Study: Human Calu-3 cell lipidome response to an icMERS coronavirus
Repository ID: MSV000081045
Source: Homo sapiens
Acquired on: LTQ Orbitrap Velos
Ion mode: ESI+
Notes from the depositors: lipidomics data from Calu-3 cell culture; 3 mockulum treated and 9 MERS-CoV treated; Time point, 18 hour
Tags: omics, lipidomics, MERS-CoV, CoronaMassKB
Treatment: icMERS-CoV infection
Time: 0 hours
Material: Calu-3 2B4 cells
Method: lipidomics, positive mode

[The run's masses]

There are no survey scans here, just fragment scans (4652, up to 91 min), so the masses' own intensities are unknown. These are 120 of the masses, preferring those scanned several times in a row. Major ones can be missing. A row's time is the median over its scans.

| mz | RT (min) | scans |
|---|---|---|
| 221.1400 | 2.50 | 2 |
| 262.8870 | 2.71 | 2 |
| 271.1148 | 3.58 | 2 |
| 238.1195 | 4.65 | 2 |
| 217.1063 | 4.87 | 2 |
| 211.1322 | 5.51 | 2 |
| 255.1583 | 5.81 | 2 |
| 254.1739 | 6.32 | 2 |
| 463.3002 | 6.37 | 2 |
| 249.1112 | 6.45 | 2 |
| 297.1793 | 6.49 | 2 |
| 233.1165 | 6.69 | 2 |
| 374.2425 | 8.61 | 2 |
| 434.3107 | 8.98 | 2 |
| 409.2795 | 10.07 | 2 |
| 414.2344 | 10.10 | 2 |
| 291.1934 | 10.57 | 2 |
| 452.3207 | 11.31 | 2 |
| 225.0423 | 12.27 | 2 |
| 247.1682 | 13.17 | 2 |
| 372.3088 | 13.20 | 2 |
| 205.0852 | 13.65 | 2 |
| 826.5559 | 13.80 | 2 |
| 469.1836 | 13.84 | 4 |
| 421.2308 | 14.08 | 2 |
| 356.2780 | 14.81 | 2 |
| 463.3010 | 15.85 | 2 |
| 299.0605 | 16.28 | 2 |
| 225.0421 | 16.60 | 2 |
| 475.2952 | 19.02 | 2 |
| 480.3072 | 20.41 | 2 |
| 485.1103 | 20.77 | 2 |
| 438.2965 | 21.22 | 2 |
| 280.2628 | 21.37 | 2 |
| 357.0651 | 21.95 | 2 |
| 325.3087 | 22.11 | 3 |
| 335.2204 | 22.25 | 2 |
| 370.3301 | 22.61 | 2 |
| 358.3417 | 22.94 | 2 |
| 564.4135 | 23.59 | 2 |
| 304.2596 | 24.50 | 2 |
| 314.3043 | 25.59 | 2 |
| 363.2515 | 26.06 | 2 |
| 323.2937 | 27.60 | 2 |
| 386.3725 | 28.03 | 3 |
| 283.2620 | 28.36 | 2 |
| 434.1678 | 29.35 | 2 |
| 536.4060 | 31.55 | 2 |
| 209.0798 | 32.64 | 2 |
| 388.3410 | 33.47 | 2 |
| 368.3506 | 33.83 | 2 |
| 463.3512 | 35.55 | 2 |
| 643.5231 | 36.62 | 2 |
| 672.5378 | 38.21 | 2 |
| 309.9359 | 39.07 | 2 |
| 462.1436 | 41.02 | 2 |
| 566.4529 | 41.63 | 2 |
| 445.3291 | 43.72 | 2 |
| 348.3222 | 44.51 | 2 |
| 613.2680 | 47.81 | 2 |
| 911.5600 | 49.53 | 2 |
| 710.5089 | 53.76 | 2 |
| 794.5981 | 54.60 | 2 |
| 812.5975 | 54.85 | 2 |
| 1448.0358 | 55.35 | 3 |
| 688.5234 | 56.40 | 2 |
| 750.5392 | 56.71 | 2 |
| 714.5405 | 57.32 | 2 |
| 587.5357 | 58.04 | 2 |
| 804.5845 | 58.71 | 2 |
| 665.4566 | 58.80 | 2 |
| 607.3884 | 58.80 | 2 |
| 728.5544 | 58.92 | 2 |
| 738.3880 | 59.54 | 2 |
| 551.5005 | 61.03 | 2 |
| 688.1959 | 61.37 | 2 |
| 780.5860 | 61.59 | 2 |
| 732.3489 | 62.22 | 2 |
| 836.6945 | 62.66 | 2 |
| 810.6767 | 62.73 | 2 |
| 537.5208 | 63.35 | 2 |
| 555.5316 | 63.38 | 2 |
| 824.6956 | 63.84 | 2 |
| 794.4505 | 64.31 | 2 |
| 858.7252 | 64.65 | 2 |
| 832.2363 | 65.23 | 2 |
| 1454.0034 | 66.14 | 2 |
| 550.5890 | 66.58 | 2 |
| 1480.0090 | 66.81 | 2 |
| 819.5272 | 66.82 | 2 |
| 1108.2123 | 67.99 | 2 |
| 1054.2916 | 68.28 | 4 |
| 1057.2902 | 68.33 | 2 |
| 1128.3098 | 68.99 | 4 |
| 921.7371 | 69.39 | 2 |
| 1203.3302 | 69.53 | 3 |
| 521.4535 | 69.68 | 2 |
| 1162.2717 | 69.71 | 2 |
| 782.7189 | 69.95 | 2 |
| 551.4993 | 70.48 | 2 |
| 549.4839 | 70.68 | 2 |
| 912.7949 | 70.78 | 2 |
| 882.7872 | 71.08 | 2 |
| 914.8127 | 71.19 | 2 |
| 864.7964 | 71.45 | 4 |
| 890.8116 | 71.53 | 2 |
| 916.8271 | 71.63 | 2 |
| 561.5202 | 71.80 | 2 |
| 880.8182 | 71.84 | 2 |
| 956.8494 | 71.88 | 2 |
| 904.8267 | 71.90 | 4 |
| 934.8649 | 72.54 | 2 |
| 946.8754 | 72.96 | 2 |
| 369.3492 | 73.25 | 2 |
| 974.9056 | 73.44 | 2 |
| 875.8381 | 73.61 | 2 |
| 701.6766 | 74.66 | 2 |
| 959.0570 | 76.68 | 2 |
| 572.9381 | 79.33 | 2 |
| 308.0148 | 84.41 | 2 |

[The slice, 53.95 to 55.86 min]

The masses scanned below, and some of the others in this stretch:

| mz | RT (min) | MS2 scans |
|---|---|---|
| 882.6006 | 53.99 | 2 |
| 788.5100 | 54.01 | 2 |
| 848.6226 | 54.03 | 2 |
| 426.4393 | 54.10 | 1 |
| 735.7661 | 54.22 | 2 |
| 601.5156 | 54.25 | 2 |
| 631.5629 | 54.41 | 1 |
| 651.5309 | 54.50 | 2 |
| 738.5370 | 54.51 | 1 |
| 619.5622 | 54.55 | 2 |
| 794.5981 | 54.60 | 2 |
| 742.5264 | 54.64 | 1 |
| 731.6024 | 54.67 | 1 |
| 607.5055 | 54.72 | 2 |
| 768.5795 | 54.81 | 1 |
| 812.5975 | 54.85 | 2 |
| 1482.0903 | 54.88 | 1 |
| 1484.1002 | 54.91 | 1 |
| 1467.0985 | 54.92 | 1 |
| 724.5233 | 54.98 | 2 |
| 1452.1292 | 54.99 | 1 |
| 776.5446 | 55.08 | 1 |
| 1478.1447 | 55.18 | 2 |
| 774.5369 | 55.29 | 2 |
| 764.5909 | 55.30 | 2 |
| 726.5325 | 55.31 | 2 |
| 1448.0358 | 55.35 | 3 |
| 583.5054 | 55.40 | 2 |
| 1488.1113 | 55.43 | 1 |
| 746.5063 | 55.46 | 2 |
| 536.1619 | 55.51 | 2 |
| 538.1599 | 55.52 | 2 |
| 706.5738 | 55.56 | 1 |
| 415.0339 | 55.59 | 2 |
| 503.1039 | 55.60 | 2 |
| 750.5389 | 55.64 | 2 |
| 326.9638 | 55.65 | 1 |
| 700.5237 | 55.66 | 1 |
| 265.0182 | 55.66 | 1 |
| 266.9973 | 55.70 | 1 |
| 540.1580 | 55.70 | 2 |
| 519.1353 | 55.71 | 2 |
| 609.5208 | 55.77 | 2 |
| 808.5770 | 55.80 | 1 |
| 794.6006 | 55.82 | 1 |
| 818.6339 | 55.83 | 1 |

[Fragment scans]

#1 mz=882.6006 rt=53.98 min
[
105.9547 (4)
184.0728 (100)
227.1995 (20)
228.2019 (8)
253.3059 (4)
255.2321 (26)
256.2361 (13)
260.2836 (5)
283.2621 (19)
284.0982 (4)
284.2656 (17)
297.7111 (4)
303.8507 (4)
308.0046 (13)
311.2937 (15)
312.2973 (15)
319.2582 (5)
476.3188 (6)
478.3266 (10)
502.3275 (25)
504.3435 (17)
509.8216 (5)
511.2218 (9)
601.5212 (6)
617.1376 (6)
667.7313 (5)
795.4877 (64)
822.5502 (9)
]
Peaks explained: 502.3275 C26H49NO6P+, 311.2937 C20H39O2+, 283.2621 C18H35O2+, 255.2321 C16H31O2+, 227.1995 C14H27O2+, 184.0728 C5H15NO4P+. PC 44:10, C52H84NO8P, [M+H]+; phosphatidylcholine by its class-specific fragments.

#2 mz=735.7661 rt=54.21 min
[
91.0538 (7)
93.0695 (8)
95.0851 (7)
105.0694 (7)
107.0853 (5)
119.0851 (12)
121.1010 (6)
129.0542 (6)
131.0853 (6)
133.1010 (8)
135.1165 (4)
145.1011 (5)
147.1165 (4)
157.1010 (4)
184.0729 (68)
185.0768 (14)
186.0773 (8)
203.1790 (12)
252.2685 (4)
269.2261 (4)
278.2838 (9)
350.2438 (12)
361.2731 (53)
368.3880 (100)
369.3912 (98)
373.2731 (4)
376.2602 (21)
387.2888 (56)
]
The ion at 368.3880 would be the monomer if this is a proton-bound dimer. Low-mass fragments fit 133.1010 C10H13+, 119.0851 C9H11+, 95.0851 C7H11+, 93.0695 C7H9+, 91.0538 C7H7+.

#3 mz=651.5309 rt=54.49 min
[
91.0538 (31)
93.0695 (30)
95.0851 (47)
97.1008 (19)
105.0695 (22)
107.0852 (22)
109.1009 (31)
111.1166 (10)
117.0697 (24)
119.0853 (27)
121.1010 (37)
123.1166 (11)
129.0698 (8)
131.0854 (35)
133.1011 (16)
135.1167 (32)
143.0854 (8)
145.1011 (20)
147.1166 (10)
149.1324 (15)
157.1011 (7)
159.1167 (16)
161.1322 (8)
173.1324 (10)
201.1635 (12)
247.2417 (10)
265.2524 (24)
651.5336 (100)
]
C43H71O4+; most likely C43H72O5 as [M+H-H2O]+. No structure assigned. Class: Glycerolipids.

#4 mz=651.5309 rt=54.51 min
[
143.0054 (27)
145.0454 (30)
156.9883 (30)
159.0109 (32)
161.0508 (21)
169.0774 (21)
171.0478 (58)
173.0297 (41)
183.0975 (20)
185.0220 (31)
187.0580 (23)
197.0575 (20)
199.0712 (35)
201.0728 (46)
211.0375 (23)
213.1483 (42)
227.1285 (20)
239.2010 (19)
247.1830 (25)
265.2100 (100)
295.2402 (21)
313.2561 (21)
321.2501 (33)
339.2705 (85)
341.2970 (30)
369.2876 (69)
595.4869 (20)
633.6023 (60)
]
Tentative composition C43H71O4+. This scan alone may not settle the call. Much of the strong signal is not assigned to this ion.

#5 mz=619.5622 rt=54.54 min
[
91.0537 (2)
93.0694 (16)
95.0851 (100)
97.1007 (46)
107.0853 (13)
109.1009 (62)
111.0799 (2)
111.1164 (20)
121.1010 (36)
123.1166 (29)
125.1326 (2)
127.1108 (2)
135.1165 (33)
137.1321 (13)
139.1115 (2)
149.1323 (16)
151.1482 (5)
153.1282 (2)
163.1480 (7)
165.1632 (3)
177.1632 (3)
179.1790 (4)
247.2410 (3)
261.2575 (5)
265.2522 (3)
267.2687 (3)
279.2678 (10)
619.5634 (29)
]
C40H75O4+; most likely C40H76O5 as [M+H-H2O]+. No structure assigned. Class: Glycerolipids.

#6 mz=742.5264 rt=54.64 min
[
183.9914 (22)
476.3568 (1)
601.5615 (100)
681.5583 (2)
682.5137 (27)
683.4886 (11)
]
Ranked ion formulas (unconfirmed): C41H78NO6P2+, score 0.37.

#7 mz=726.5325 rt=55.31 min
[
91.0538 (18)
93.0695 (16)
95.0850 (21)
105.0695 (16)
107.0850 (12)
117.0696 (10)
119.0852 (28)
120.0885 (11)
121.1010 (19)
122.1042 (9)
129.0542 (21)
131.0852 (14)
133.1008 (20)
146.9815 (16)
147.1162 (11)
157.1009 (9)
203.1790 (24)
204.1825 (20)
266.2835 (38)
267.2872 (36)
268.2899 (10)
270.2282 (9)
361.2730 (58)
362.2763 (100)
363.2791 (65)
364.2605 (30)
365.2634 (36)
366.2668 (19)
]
Low-mass fragments fit 133.1008 C10H13+, 121.1010 C9H13+, 119.0852 C9H11+, 95.0850 C7H11+, 91.0538 C7H7+. Possible markers: 91.0538 (benzyl or tropylium).

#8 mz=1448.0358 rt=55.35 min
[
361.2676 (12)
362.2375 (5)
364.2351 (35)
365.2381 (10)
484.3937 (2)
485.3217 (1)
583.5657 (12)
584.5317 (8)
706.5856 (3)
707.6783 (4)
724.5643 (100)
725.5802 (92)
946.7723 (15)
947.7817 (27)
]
Ion formula C82H149N2O14P2+; adduct and structure open. This ion alone may not settle the call. Much of the strong signal is not assigned to this ion.

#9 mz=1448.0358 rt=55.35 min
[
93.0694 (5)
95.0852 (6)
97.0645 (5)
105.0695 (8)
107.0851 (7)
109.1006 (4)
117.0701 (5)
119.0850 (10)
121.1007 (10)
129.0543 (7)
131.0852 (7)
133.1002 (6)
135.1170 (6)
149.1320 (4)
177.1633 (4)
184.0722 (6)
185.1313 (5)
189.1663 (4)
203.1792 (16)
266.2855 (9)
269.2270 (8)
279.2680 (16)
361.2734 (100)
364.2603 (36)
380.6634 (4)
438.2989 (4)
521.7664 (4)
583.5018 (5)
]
A weak lead: PE O-36:5, C41H74NO7P, [2M+H]+. This ion alone may not settle the call.

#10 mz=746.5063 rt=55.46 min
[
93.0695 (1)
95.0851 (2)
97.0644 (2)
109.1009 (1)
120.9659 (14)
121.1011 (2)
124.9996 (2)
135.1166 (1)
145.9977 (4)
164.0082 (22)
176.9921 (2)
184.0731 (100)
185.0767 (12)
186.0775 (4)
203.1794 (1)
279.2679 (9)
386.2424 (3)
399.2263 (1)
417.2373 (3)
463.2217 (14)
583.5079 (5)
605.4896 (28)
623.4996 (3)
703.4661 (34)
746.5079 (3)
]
Tentative composition C41H74NNaO7P+. Class: Glycerophospholipids.

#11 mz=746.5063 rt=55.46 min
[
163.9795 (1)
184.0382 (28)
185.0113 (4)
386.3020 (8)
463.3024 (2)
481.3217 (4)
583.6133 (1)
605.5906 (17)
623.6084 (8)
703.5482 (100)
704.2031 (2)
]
Tentative composition C41H74NNaO7P+. This scan alone may not settle the call. Much of the strong signal is not assigned to this ion.

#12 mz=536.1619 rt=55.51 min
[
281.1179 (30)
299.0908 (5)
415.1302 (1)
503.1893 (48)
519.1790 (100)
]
Reads as siloxane background ion. This scan alone may not settle the call.

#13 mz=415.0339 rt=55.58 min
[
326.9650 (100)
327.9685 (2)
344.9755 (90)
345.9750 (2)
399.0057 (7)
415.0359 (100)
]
Reads as inorganic or metal-containing ion.

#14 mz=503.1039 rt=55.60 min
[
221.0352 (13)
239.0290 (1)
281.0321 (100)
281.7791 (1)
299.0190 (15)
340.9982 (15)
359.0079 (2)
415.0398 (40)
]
Reads as siloxane background ion. This scan alone may not settle the call.

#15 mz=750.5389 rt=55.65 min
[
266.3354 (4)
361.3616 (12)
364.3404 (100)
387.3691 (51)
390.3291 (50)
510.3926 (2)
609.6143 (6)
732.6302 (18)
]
Tentative composition C43H77NO7P+. This scan alone may not settle the call. Much of the strong signal is not assigned to this ion.

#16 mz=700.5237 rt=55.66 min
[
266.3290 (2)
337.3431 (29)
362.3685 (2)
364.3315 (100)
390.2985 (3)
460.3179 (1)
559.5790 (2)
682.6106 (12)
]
Ion formula C39H75NO7P+; adduct and structure open. Class: Glycerophospholipids. This scan alone may not settle the call.

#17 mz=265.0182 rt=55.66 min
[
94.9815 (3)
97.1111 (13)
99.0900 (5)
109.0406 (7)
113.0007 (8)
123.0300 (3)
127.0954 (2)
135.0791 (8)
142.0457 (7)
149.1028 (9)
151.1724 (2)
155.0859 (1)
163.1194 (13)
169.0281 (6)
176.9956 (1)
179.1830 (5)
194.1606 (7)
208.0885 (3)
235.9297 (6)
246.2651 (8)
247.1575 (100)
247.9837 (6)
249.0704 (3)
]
Reads as inorganic or metal-containing ion. This scan alone may not settle the call.

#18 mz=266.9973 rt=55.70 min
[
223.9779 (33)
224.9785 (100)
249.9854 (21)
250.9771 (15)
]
Reads as inorganic or metal-containing ion.

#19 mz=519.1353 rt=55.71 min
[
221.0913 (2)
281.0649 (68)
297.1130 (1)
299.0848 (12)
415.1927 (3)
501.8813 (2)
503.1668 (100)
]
Reads as siloxane background ion. This scan alone may not settle the call.

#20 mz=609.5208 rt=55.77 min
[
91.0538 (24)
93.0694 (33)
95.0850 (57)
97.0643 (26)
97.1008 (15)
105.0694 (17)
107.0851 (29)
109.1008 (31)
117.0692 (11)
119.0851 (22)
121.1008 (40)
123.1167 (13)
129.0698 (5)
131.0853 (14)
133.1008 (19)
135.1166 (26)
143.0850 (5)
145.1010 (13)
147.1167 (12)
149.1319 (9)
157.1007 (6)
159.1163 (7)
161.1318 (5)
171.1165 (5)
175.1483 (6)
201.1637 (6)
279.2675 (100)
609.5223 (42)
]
Ranked ion formulas (unconfirmed): C41H69O3+, score 0.90. The first would be C41H68O3 as [M+H]+. Assuming C41H69O3+: peaks explained: 279.2675 C19H35O+, 95.0850 C7H11+.

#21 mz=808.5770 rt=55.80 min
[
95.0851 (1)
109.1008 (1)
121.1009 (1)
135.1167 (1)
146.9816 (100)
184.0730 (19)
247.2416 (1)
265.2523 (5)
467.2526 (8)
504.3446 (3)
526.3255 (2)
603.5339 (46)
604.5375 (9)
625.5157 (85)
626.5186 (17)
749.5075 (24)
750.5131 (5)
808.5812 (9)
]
Ion formula C44H84NNaO8P+; adduct and structure open. Class: Glycerophospholipids.

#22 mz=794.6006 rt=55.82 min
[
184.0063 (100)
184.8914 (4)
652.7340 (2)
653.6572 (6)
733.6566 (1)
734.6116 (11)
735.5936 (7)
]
A weak lead: PC 38:3, C46H86NO8P, [M+H-H2O]+.

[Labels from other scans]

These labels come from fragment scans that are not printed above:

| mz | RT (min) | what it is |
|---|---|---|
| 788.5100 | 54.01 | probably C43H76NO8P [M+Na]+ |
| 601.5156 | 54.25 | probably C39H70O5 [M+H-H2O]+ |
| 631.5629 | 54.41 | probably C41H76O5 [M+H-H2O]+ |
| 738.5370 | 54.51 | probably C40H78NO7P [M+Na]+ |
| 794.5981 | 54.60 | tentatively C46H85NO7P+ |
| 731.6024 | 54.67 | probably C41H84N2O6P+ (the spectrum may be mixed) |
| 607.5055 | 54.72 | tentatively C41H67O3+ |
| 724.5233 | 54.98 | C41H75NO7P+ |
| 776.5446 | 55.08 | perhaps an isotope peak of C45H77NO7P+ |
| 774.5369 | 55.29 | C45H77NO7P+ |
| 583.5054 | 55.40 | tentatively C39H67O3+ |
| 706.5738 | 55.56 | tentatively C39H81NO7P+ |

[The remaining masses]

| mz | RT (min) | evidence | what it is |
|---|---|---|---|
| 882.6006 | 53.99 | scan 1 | PC 44:10, C52H84NO8P [M+H]+ |
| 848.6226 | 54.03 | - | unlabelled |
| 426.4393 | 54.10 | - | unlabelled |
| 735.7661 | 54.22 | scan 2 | unlabelled |
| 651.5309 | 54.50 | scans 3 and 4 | probably C43H72O5 [M+H-H2O]+ |
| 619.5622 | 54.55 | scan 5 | probably C40H76O5 [M+H-H2O]+ |
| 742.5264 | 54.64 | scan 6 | unlabelled |
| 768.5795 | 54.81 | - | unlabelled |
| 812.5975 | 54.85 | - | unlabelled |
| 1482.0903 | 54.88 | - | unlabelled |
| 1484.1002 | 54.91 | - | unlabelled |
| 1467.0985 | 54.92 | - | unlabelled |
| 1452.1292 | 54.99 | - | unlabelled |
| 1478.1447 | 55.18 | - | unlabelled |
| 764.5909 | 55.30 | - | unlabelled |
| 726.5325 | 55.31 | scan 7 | unlabelled |
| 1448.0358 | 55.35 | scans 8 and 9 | tentatively PE O-36:5, C41H74NO7P [2M+H]+ |
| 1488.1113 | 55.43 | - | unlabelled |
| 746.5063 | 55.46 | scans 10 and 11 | tentatively C41H74NNaO7P+ |
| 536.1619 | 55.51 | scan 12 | probably a siloxane background ion |
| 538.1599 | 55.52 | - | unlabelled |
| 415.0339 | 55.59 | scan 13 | probably an inorganic or metal-containing ion |
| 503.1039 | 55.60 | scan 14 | probably a siloxane background ion |
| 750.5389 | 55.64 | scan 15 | tentatively C43H77NO7P+ (the spectrum may be mixed) |
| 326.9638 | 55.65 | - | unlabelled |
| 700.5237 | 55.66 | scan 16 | probably C39H75NO7P+ |
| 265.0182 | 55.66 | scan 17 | probably an inorganic or metal-containing ion |
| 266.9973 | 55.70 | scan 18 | probably an inorganic or metal-containing ion |
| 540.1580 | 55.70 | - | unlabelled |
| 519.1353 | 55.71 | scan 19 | probably a siloxane background ion |
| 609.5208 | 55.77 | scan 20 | unlabelled |
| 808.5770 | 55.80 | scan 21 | C44H84NNaO8P+ |
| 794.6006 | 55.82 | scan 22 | tentatively PC 38:3, C46H86NO8P [M+H-H2O]+ |
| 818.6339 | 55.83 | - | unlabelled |